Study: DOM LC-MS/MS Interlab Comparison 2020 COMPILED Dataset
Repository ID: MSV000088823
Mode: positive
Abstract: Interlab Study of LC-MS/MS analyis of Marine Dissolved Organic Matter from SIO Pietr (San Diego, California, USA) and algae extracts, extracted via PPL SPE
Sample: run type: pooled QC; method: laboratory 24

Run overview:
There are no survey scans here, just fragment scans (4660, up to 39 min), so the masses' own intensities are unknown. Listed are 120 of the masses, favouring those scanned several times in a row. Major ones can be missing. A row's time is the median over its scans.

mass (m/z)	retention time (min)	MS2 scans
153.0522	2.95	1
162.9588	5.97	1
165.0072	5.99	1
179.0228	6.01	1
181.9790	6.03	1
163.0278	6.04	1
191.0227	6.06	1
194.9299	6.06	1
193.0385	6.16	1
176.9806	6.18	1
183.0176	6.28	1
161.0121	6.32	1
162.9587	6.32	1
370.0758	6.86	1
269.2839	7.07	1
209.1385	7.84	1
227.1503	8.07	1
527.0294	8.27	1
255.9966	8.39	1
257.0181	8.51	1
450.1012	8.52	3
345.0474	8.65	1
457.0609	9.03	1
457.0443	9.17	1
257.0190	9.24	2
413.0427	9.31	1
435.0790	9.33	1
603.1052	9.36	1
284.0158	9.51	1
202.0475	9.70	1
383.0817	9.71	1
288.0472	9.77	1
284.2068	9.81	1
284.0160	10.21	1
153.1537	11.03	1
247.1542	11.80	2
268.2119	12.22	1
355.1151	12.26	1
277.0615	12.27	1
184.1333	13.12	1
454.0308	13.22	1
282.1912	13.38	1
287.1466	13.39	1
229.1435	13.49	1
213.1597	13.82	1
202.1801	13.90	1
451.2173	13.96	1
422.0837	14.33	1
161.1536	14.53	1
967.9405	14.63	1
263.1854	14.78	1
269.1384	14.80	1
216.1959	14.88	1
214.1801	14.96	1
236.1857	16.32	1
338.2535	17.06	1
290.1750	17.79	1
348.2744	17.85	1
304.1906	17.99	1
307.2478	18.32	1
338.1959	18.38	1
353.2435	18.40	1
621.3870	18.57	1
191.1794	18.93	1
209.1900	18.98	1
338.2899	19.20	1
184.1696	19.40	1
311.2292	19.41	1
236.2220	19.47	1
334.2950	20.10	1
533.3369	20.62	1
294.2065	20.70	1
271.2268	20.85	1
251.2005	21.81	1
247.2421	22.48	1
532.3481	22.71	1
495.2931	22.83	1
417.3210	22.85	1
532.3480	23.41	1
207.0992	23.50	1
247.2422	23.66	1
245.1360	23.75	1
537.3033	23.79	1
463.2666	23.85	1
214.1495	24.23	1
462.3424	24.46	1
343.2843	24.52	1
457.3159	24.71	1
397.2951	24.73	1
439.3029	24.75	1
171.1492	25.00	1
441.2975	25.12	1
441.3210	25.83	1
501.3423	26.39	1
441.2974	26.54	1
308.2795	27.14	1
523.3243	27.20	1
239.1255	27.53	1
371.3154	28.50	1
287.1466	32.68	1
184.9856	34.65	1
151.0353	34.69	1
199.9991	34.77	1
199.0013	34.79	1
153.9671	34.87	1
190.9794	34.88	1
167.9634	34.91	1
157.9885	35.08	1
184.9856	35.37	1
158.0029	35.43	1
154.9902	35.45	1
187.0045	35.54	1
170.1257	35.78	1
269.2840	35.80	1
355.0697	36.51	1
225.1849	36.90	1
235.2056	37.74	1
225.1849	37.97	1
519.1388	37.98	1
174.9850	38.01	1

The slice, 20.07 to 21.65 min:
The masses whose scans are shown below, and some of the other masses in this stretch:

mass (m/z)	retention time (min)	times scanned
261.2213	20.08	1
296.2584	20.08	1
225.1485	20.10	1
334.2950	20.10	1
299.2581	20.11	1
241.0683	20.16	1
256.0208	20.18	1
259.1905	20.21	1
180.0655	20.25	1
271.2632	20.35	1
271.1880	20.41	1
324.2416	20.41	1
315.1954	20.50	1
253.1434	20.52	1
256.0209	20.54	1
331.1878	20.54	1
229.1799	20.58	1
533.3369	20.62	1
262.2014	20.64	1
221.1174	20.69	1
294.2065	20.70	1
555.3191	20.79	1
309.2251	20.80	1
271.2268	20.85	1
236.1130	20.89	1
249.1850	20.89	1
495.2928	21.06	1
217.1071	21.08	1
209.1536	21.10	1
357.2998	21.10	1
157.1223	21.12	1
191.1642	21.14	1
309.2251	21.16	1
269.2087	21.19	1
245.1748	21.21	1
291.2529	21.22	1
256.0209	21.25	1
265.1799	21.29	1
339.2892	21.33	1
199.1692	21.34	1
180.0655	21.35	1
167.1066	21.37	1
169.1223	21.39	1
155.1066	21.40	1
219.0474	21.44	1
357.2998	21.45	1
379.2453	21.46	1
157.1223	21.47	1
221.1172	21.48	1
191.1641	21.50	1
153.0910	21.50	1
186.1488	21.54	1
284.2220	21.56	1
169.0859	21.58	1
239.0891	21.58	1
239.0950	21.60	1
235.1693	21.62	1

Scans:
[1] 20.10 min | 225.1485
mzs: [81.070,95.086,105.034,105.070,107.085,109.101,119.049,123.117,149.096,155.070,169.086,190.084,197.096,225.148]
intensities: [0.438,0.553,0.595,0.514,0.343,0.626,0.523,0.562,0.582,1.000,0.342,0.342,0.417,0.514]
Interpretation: C13H21O3+; most likely C13H20O3 as [M+H]+. No structure assigned. (p = 0.77).
Annotated peaks: 225.148: precursor | 169.086: C9H13O3+ (C4H8 lost) | 155.070: C8H11O3+ (C5H10 lost) | 149.096: C10H13O+ (C3H8O2 lost) | 123.117: C9H15+ (C4H6O3 lost) | 119.049: C8H7O+ | 109.101: C8H13+ (C5H8O3 lost) | 107.085: C8H11+ (C5H10O3 lost) | 105.070: C8H9+ (C5H12O3 lost) | 105.034: C7H5O+ | 95.086: C7H11+ (C6H10O3 lost) | 81.070: C6H9+ (C7H12O3 lost)

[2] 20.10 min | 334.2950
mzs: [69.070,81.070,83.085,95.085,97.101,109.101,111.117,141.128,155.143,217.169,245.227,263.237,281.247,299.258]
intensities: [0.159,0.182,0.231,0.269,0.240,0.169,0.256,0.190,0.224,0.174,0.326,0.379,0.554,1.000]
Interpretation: Likely 9,10-Dihydroxystearic acid, CCCCCCCCC(O)C(O)CCCCCCCC(=O)O or a close isomer (C18H36O4, [M+NH4]+). (p = 0.87).
Annotated peaks: 299.258: C18H35O3+ (H2O + NH3 lost) | 281.247: C18H33O2+ (2 H2O + NH3 lost) | 263.237: C18H31O+ | 245.227: C18H29+ | 155.143: C10H19O+ | 141.128: C9H17O+ | 111.117: C8H15+ | 109.101: C8H13+ | 97.101: C7H13+ | 95.085: C7H11+ | 83.085: C6H11+ | 81.070: C6H9+ | 69.070: C5H9+
Candidates for C18H36O4 [M+NH4]+, with the chance of each: 9,10-Dihydroxystearic acid, CCCCCCCCC(O)C(O)CCCCCCCC(=O)O (0.47) | 9,18-dihydroxyoctadecanoic acid, O=C(O)CCCCCCCC(O)CCCCCCCCCO (0.05) | 10,11-dihydroxy stearic acid, CCCCCCCC(O)C(O)CCCCCCCCC(=O)O (0.04) | 10,18-dihydroxyoctadecanoic acid, O=C(O)CCCCCCCCC(O)CCCCCCCCO (0.04) | 8,10-dihydroxyoctadecanoic acid, CCCCCCCCC(O)CC(O)CCCCCCC(=O)O (0.03) | none of these (0.37)

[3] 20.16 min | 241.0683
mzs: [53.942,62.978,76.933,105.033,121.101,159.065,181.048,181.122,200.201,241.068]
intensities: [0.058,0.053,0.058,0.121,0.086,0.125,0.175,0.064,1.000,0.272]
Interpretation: Ion formula C9H14NaO6+; adduct and structure open. This ion alone may not settle the call. Much of the strong signal is not assigned to this ion.

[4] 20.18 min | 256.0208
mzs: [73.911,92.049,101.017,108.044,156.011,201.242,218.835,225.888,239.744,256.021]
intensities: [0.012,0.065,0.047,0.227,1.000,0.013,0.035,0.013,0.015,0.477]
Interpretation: Tentatively Sulfathiazole, Nc1ccc(S(=O)(=O)Nc2nccs2)cc1 (C9H9N3O2S2, [M+H]+). (p = 0.67).
Annotated peaks: 256.021: precursor | 156.011: C6H6NO2S+ (C3H4N2S lost) | 108.044: C6H6NO+ (C3H4N2OS2 lost) | 101.017: C3H5N2S+ (C6H5NO2S lost) | 92.049: C6H6N+ (C3H4N2O2S2 lost)
Candidates for C9H9N3O2S2 [M+H]+, with the chance of each: Sulfathiazole, Nc1ccc(S(=O)(=O)Nc2nccs2)cc1 (0.67) | none of these (0.33)

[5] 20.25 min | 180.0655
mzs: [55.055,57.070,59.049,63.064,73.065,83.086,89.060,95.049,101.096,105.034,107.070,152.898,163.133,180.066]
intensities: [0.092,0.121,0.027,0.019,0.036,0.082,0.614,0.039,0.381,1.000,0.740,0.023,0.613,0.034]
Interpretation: Ion formula C9H10NO3+; adduct and structure open.

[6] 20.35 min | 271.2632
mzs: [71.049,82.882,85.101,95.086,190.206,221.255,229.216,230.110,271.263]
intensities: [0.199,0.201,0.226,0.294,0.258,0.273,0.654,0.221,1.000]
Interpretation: [M+H]+ of C17H34O2; a weak lead is Isopropyl myristate, CCCCCCCCCCCCCC(=O)OC(C)C or something close to it. (p = 0.51).
Annotated peaks: 271.263: precursor | 229.216: C14H29O2+ (C3H6 lost) | 95.086: C7H11+ | 85.101: C6H13+ (C11H22O2 lost) | 71.049: C4H7O+

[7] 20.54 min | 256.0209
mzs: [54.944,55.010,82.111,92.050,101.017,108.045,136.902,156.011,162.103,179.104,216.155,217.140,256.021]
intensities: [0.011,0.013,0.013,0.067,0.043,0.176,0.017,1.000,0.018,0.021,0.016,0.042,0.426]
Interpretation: Tentatively Sulfathiazole, Nc1ccc(S(=O)(=O)Nc2nccs2)cc1 (C9H9N3O2S2, [M+H]+). (p = 0.67). Class: Benzene and substituted derivatives.
Annotated peaks: 256.021: precursor | 156.011: C6H6NO2S+ (C3H4N2S lost) | 108.045: C6H6NO+ (C3H4N2OS2 lost) | 101.017: C3H5N2S+ (C6H5NO2S lost) | 92.050: C6H6N+ (C3H4N2O2S2 lost)
Candidates for C9H9N3O2S2 [M+H]+, with the chance of each: Sulfathiazole, Nc1ccc(S(=O)(=O)Nc2nccs2)cc1 (0.67) | none of these (0.33)

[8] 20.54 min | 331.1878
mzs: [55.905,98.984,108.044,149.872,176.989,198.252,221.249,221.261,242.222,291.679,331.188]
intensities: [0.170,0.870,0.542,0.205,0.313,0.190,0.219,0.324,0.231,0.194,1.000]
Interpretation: Tentative composition C18H28NaO4+. This ion alone may not settle the call.

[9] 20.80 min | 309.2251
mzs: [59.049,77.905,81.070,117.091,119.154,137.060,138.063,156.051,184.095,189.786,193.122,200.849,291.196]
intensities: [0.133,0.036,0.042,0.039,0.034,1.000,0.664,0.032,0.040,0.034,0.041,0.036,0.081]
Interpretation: Fragments with one fitting formula: 59.049 C3H7O+. Formula: undetermined. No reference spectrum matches.

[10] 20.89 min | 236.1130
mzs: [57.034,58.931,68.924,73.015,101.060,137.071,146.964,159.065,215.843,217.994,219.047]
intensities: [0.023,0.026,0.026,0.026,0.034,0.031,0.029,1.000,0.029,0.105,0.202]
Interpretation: Likely triacetin, CC(=O)OCC(COC(C)=O)OC(C)=O (C9H14O6, [M+NH4]+). (p = 0.79).
Annotated peaks: 159.065: C7H11O4+ (C2H7NO2 lost)
Candidates for C9H14O6 [M+NH4]+, with the chance of each: triacetin, CC(=O)OCC(COC(C)=O)OC(C)=O (0.79) | 1,1-diacetyloxypropan-2-yl acetate, CC(=O)OC(C)C(OC(C)=O)OC(C)=O (0.08) | none of these (0.13)

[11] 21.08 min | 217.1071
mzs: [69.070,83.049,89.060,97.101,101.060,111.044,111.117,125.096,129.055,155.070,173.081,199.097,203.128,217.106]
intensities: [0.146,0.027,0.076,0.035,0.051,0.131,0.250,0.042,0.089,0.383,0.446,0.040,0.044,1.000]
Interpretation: Tentative composition C10H17O5+. (p = 0.82).
Annotated peaks: 217.106: precursor | 199.097: C10H15O4+ (H2O lost) | 173.081: C8H13O4+ (C2H4O lost) | 155.070: C8H11O3+ (C2H6O2 lost) | 129.055: C6H9O3+ (C4H8O2 lost) | 125.096: C8H13O+ (C2H4O4 lost) | 111.117: C8H15+ (C2H2O5 lost) | 111.044: C6H7O2+ (C4H10O3 lost) | 101.060: C5H9O2+ (C5H8O3 lost) | 97.101: C7H13+ (C3H4O5 lost) | 89.060: C4H9O2+ (C6H8O3 lost) | 83.049: C5H7O+ (C5H10O4 lost) | 69.070: C5H9+ (C5H8O5 lost)

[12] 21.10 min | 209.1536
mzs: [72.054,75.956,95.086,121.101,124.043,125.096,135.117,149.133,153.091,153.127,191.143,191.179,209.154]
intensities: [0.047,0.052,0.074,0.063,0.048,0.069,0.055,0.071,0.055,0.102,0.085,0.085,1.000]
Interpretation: Ion formula C13H21O2+; adduct and structure open. (p = 0.99).
Annotated peaks: 209.154: precursor | 191.143: C13H19O+ (H2O lost) | 153.127: C10H17O+ (C3H4O lost) | 153.091: C9H13O2+ (C4H8 lost) | 149.133: C11H17+ (C2H4O2 lost) | 135.117: C10H15+ (C3H6O2 lost) | 125.096: C8H13O+ (C5H8O lost) | 121.101: C9H13+ (C4H8O2 lost) | 95.086: C7H11+ (C6H10O2 lost)

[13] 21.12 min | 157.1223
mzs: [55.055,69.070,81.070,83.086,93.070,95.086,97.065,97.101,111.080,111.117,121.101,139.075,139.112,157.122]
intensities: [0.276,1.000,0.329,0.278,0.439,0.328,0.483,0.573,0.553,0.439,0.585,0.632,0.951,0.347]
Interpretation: C9H17O2+; most likely C9H16O2 as [M+H]+. No structure assigned. (p = 0.94). Class: Lactones.
Annotated peaks: 157.122: precursor | 139.112: C9H15O+ (H2O lost) | 121.101: C9H13+ (2 H2O lost) | 111.117: C8H15+ (CH2O2 lost) | 111.080: C7H11O+ (C2H6O lost) | 97.101: C7H13+ (C2H4O2 lost) | 97.065: C6H9O+ (C3H8O lost) | 95.086: C7H11+ (C2H6O2 lost) | 93.070: C7H9+ | 83.086: C6H11+ (C3H6O2 lost) | 81.070: C6H9+ (C3H8O2 lost) | 69.070: C5H9+ (C4H8O2 lost) | 55.055: C4H7+ (C5H10O2 lost)
Candidates for C9H16O2 [M+H]+, with the chance of each: Hept-trans-2-en-1-yl acetate, CCCCC=CCOC(C)=O (0.03) | hex-2-en-1-yl propanoate, CCCC=CCOC(=O)CC (0.03) | Delta-nonalactone, CCCCC1CCCC(=O)O1 (0.03) | Allyl hexanoate, C=CCOC(=O)CCCCC (0.03) | none of these (0.88)

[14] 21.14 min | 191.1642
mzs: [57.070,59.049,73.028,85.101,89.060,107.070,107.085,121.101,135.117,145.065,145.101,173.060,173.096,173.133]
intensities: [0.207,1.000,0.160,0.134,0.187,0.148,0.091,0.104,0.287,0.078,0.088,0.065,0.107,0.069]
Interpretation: C10H23O3+; most likely C10H22O3 as [M+H]+. No structure assigned. (p = 0.93).
Annotated peaks: 121.101: C9H13+ | 107.085: C8H11+ | 107.070: C4H11O3+ (C6H12 lost) | 89.060: C4H9O2+ (C6H14O lost) | 85.101: C6H13+ (C4H10O3 lost) | 73.028: C3H5O2+ | 59.049: C3H7O+ (C7H16O2 lost) | 57.070: C4H9+ (C6H14O3 lost)

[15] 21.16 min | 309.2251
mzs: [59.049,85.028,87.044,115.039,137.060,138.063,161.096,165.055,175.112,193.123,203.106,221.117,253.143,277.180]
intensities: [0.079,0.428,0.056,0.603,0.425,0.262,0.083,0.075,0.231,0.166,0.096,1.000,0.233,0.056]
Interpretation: Fragments with one fitting formula: 87.044 C4H7O2+, 85.028 C4H5O2+, 59.049 C3H7O+. Formula: undetermined. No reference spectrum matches.

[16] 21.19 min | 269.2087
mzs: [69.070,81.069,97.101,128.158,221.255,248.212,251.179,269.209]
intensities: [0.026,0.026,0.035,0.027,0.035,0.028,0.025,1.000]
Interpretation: Ion formula C14H30NaO3+; adduct and structure open. This ion alone may not settle the call.

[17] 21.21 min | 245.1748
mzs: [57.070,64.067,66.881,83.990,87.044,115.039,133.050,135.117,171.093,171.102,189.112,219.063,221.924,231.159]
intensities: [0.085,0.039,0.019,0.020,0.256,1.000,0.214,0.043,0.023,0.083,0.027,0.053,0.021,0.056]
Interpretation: C13H25O4+; most likely C13H24O4 as [M+H]+. No structure assigned. (p = 0.79).
Annotated peaks: 231.159: C12H23O4+ (CH2 lost) | 171.102: C9H15O3+ (C4H10O lost) | 135.117: C10H15+ | 133.050: C5H9O4+ (C8H16 lost) | 115.039: C5H7O3+ (C8H18O lost) | 87.044: C4H7O2+ (C9H18O2 lost) | 57.070: C4H9+ (C9H16O4 lost)

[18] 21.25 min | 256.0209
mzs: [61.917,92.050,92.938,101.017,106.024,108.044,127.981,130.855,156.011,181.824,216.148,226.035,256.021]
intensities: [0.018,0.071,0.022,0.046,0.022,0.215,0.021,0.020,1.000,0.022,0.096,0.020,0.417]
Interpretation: Tentatively Sulfathiazole, Nc1ccc(S(=O)(=O)Nc2nccs2)cc1 (C9H9N3O2S2, [M+H]+). (p = 0.67).
Annotated peaks: 256.021: precursor | 156.011: C6H6NO2S+ (C3H4N2S lost) | 108.044: C6H6NO+ (C3H4N2OS2 lost) | 101.017: C3H5N2S+ (C6H5NO2S lost) | 92.050: C6H6N+ (C3H4N2O2S2 lost)
Candidates for C9H9N3O2S2 [M+H]+, with the chance of each: Sulfathiazole, Nc1ccc(S(=O)(=O)Nc2nccs2)cc1 (0.67) | none of these (0.33)

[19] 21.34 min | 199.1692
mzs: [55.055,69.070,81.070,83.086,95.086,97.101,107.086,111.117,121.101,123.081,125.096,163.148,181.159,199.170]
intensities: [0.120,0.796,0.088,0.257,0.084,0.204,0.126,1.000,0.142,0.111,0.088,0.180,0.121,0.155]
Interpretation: C12H23O2+; most likely C12H22O2 as [M+H]+. No structure assigned. (p = 0.96).
Annotated peaks: 199.170: precursor | 181.159: C12H21O+ (H2O lost) | 163.148: C12H19+ (2 H2O lost) | 125.096: C8H13O+ (C4H10O lost) | 121.101: C9H13+ | 111.117: C8H15+ (C4H8O2 lost) | 107.086: C8H11+ | 97.101: C7H13+ (C5H10O2 lost) | 95.086: C7H11+ (C5H12O2 lost) | 83.086: C6H11+ (C6H12O2 lost) | 81.070: C6H9+ (C6H14O2 lost) | 69.070: C5H9+ (C7H14O2 lost) | 55.055: C4H7+ (C8H16O2 lost)

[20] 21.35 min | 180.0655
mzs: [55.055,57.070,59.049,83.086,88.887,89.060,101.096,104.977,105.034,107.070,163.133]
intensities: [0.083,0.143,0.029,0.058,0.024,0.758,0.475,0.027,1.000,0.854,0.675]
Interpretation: Ion formula C9H10NO3+; adduct and structure open. Much of the strong signal is not assigned to this ion.

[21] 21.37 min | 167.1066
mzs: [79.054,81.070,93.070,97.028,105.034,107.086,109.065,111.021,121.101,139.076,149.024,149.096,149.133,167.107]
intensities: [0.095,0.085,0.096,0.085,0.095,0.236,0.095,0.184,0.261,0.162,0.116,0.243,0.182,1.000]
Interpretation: Ion formula C10H15O2+; adduct and structure open. (p = 1.00).
Annotated peaks: 167.107: precursor | 149.096: C10H13O+ (H2O lost) | 139.076: C8H11O2+ (C2H4 lost) | 121.101: C9H13+ (CH2O2 lost) | 109.065: C7H9O+ (C3H6O lost) | 107.086: C8H11+ (C2H4O2 lost) | 105.034: C7H5O+ | 97.028: C5H5O2+ (C5H10 lost) | 93.070: C7H9+ (C3H6O2 lost) | 81.070: C6H9+ (C4H6O2 lost) | 79.054: C6H7+ (C4H8O2 lost)

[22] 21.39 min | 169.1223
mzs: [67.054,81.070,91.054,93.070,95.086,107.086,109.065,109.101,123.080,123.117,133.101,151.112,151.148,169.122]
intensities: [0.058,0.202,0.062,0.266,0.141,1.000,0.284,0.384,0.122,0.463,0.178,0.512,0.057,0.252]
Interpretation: Ion formula C10H17O2+; adduct and structure open. (p = 1.00).
Annotated peaks: 169.122: precursor | 151.112: C10H15O+ (H2O lost) | 133.101: C10H13+ (2 H2O lost) | 123.117: C9H15+ (CH2O2 lost) | 123.080: C8H11O+ (C2H6O lost) | 109.101: C8H13+ (C2H4O2 lost) | 109.065: C7H9O+ (C3H8O lost) | 107.086: C8H11+ (C2H6O2 lost) | 95.086: C7H11+ (C3H6O2 lost) | 93.070: C7H9+ (C3H8O2 lost) | 91.054: C7H7+ | 81.070: C6H9+ (C4H8O2 lost) | 67.054: C5H7+ (C5H10O2 lost)

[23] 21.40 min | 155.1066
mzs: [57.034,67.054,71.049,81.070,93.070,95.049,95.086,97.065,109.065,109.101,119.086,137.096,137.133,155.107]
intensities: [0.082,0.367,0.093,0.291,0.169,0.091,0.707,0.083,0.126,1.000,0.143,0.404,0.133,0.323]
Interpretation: C9H15O2+; most likely C9H14O2 as [M+H]+. No structure assigned. (p = 0.82).
Annotated peaks: 155.107: precursor | 137.096: C9H13O+ (H2O lost) | 119.086: C9H11+ (2 H2O lost) | 109.101: C8H13+ (CH2O2 lost) | 109.065: C7H9O+ (C2H6O lost) | 97.065: C6H9O+ (C3H6O lost) | 95.086: C7H11+ (C2H4O2 lost) | 95.049: C6H7O+ (C3H8O lost) | 93.070: C7H9+ (C2H6O2 lost) | 81.070: C6H9+ (C3H6O2 lost) | 71.049: C4H7O+ (C5H8O lost) | 67.054: C5H7+ (C4H8O2 lost) | 57.034: C3H5O+ (C6H10O lost)
Candidates for C9H14O2 [M+H]+, with the chance of each: 5-pent-1-enyloxolan-2-one, CCCC=CC1CCC(=O)O1 (0.18) | none of these (0.82)

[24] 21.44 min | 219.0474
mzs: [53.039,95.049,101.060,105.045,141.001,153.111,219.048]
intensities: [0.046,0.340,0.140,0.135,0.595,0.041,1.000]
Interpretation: Ion formula C12H11O2S+; adduct and structure open. (p = 1.00).
Annotated peaks: 219.048: precursor | 141.001: C6H5O2S+ (C6H6 lost) | 95.049: C6H7O+ (C6H4OS lost) | 53.039: C4H5+ (C8H6O2S lost)

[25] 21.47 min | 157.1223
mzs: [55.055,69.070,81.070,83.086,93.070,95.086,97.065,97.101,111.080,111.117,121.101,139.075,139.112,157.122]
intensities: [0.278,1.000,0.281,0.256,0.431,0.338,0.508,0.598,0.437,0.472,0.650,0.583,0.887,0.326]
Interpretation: C9H17O2+; most likely C9H16O2 as [M+H]+. No structure assigned. (p = 0.93).
Annotated peaks: 157.122: precursor | 139.112: C9H15O+ (H2O lost) | 121.101: C9H13+ (2 H2O lost) | 111.117: C8H15+ (CH2O2 lost) | 111.080: C7H11O+ (C2H6O lost) | 97.101: C7H13+ (C2H4O2 lost) | 97.065: C6H9O+ (C3H8O lost) | 95.086: C7H11+ (C2H6O2 lost) | 93.070: C7H9+ | 83.086: C6H11+ (C3H6O2 lost) | 81.070: C6H9+ (C3H8O2 lost) | 69.070: C5H9+ (C4H8O2 lost) | 55.055: C4H7+ (C5H10O2 lost)
Candidates for C9H16O2 [M+H]+, with the chance of each: Delta-nonalactone, CCCCC1CCCC(=O)O1 (0.10) | Allyl hexanoate, C=CCOC(=O)CCCCC (0.08) | Hept-trans-2-en-1-yl acetate, CCCCC=CCOC(C)=O (0.06) | 8-ethyloxocan-2-one, CCC1CCCCCC(=O)O1 (0.06) | -Nonanolactone, CCCCCC1CCC(=O)O1 (0.05) | none of these (0.65)

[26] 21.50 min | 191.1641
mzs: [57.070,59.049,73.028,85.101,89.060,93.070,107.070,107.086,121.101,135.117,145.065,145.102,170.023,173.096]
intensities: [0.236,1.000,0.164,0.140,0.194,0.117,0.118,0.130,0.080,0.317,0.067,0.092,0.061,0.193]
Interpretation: C10H23O3+; most likely C10H22O3 as [M+H]+. No structure assigned. (p = 0.91).
Annotated peaks: 121.101: C9H13+ | 107.086: C8H11+ | 107.070: C4H11O3+ (C6H12 lost) | 93.070: C7H9+ | 89.060: C4H9O2+ (C6H14O lost) | 85.101: C6H13+ (C4H10O3 lost) | 73.028: C3H5O2+ | 59.049: C3H7O+ (C7H16O2 lost) | 57.070: C4H9+ (C6H14O3 lost)

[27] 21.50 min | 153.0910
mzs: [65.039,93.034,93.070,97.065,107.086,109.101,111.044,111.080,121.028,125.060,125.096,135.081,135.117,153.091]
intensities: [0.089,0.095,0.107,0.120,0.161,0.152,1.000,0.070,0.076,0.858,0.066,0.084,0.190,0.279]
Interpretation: Ion formula C9H13O2+; adduct and structure open. (p = 1.00).
Annotated peaks: 153.091: precursor | 135.081: C9H11O+ (H2O lost) | 125.096: C8H13O+ (CO lost) | 125.060: C7H9O2+ (C2H4 lost) | 111.080: C7H11O+ (C2H2O lost) | 111.044: C6H7O2+ (C3H6 lost) | 109.101: C8H13+ (CO2 lost) | 107.086: C8H11+ (CH2O2 lost) | 97.065: C6H9O+ (C3H4O lost) | 93.070: C7H9+ (C2H4O2 lost) | 93.034: C6H5O+ (C3H8O lost) | 65.039: C5H5+ (C4H8O2 lost)

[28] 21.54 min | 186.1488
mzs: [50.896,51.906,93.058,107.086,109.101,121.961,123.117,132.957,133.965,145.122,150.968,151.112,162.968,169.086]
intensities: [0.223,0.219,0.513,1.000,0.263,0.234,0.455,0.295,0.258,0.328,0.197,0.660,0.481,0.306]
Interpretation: Ion formula C10H20NO2+; adduct and structure open. (p = 1.00).
Annotated peaks: 151.112: C10H15O+ (H2O + NH3 lost) | 145.122: C8H17O2+ (C2H3N lost) | 123.117: C9H15+ (CH5NO2 lost) | 109.101: C8H13+ (C2H7NO2 lost) | 107.086: C8H11+

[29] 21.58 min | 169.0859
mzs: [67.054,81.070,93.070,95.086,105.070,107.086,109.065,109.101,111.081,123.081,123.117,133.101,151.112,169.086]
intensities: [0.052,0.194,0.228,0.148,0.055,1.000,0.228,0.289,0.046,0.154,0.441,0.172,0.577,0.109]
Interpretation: C9H13O3+; most likely C9H12O3 as [M+H]+. No structure assigned. (p = 0.92).
Annotated peaks: 169.086: precursor | 123.081: C8H11O+ (CH2O2 lost) | 111.081: C7H11O+ (C2H2O2 lost) | 109.065: C7H9O+ (C2H4O2 lost) | 107.086: C8H11+ (CH2O3 lost) | 105.070: C8H9+ (CH2O2 + H2O lost) | 95.086: C7H11+ (C2H2O3 lost) | 93.070: C7H9+ (C2H4O3 lost) | 81.070: C6H9+ (C3H4O3 lost) | 67.054: C5H7+ (C4H6O3 lost)

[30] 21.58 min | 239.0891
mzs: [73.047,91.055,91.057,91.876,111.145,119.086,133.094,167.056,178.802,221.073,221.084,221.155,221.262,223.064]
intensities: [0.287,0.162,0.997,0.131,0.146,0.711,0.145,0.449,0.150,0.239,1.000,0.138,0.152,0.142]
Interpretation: Reads as metal adduct ion. (p = 0.92)

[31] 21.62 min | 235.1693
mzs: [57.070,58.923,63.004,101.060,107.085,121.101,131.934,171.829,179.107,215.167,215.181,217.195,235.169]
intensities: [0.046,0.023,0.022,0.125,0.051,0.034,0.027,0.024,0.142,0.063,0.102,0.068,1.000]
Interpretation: Ion formula C15H23O2+; adduct and structure open. (p = 0.97).
Annotated peaks: 235.169: precursor | 179.107: C11H15O2+ (C4H8 lost) | 121.101: C9H13+ (C6H10O2 lost) | 107.085: C8H11+ (C7H12O2 lost) | 101.060: C5H9O2+ (C10H14 lost) | 57.070: C4H9+ (C11H14O2 lost)
Candidates for C15H22O2 [M+H]+, with the chance of each: 3,5-Di-tert-butylsalicylaldehyde, CC(C)(C)c1cc(C=O)c(O)c(C(C)(C)C)c1 (0.13) | 3,5-Ditert-butyl-4-hydroxybenzaldehyde, CC(C)(C)c1cc(C=O)cc(C(C)(C)C)c1O (0.12) | none of these (0.75)

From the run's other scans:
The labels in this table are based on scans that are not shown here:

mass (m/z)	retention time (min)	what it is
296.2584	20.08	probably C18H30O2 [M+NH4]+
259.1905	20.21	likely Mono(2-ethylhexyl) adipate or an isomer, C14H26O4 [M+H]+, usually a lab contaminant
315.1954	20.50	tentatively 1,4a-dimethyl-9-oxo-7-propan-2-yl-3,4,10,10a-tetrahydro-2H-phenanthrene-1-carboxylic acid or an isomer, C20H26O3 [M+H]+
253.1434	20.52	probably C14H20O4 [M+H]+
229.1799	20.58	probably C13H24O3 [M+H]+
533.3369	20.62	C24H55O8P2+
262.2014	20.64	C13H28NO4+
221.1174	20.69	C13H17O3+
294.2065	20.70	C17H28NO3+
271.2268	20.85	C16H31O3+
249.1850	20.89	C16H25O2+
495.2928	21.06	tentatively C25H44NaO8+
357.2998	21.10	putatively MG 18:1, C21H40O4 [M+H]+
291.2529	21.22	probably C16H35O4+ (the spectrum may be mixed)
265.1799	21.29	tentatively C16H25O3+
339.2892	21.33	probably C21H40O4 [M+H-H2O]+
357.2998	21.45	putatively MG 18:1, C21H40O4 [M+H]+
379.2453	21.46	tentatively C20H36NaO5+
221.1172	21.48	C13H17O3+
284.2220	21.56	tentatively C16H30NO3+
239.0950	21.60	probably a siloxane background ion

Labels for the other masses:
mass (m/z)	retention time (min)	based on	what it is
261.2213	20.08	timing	probably [M+H-H2O]+ of the molecule that gives 296.2584 (C18H30O2)
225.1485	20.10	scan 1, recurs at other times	probably C13H20O3 [M+H]+ (perhaps background, or a peak's tail)
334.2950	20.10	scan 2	likely 9,10-Dihydroxystearic acid or an isomer, C18H36O4 [M+NH4]+
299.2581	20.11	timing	probably [M+H-H2O]+ of the molecule that gives 334.2950 (likely 9,10-Dihydroxystearic acid or an isomer)
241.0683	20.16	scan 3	probably C9H14NaO6+ (the spectrum may be mixed)
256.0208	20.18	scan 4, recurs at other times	tentatively Sulfathiazole, C9H9N3O2S2 [M+H]+, often an added standard (perhaps background, or a peak's tail)
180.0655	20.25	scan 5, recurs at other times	probably C9H10NO3+ (perhaps background, or a peak's tail)
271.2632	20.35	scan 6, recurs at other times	tentatively Isopropyl myristate or an isomer, C17H34O2 [M+H]+, usually a lab contaminant (perhaps background, or a peak's tail)
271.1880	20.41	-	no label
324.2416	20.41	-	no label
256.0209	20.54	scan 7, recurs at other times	tentatively Sulfathiazole, C9H9N3O2S2 [M+H]+, often an added standard (perhaps background, or a peak's tail)
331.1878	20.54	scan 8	tentatively C18H28NaO4+
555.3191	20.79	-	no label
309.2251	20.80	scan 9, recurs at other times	no label (perhaps background, or a peak's tail)
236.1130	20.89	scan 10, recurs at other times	likely triacetin, C9H14O6 [M+NH4]+ (perhaps background, or a peak's tail)
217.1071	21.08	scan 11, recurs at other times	tentatively C10H17O5+ (perhaps background, or a peak's tail)
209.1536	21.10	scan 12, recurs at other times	C13H21O2+ (perhaps background, or a peak's tail)
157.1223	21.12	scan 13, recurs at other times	probably C9H16O2 [M+H]+ (perhaps background, or a peak's tail)
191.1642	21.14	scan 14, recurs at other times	probably C10H22O3 [M+H]+ (perhaps background, or a peak's tail)
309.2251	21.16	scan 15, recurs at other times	no label (perhaps background, or a peak's tail)
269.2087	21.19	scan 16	probably C14H30NaO3+
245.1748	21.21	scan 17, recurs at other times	probably C13H24O4 [M+H]+ (perhaps background, or a peak's tail)
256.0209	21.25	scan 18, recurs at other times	tentatively Sulfathiazole, C9H9N3O2S2 [M+H]+, often an added standard (perhaps background, or a peak's tail)
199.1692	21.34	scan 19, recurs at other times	probably C12H22O2 [M+H]+ (perhaps background, or a peak's tail)
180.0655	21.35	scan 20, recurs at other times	probably C9H10NO3+ (the spectrum may be mixed) (perhaps background, or a peak's tail)
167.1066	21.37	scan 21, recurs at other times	C10H15O2+ (perhaps background, or a peak's tail)
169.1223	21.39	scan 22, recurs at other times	C10H17O2+ (perhaps background, or a peak's tail)
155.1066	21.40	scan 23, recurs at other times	probably C9H14O2 [M+H]+ (perhaps background, or a peak's tail)
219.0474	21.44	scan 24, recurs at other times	C12H11O2S+ (perhaps background, or a peak's tail)
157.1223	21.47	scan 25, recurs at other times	probably C9H16O2 [M+H]+ (perhaps background, or a peak's tail)
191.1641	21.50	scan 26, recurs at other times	probably C10H22O3 [M+H]+ (perhaps background, or a peak's tail)
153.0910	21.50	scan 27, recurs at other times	C9H13O2+ (perhaps background, or a peak's tail)
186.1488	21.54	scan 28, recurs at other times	C10H20NO2+ (perhaps background, or a peak's tail)
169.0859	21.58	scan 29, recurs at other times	probably C9H12O3 [M+H]+ (perhaps background, or a peak's tail)
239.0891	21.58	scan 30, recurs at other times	probably a metal adduct ion (perhaps background, or a peak's tail)
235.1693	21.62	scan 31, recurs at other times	C15H23O2+ (perhaps background, or a peak's tail)

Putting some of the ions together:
- At 20.08 min, 2 masses probably come from one molecule, C18H30O2: 296.2584 [M+NH4]+ and 261.2213 [M+H-H2O]+.
- At 20.10 min, 2 masses probably come from one molecule, likely 9,10-Dihydroxystearic acid or an isomer (C18H36O4): 334.2950 [M+NH4]+ and 299.2581 [M+H-H2O]+.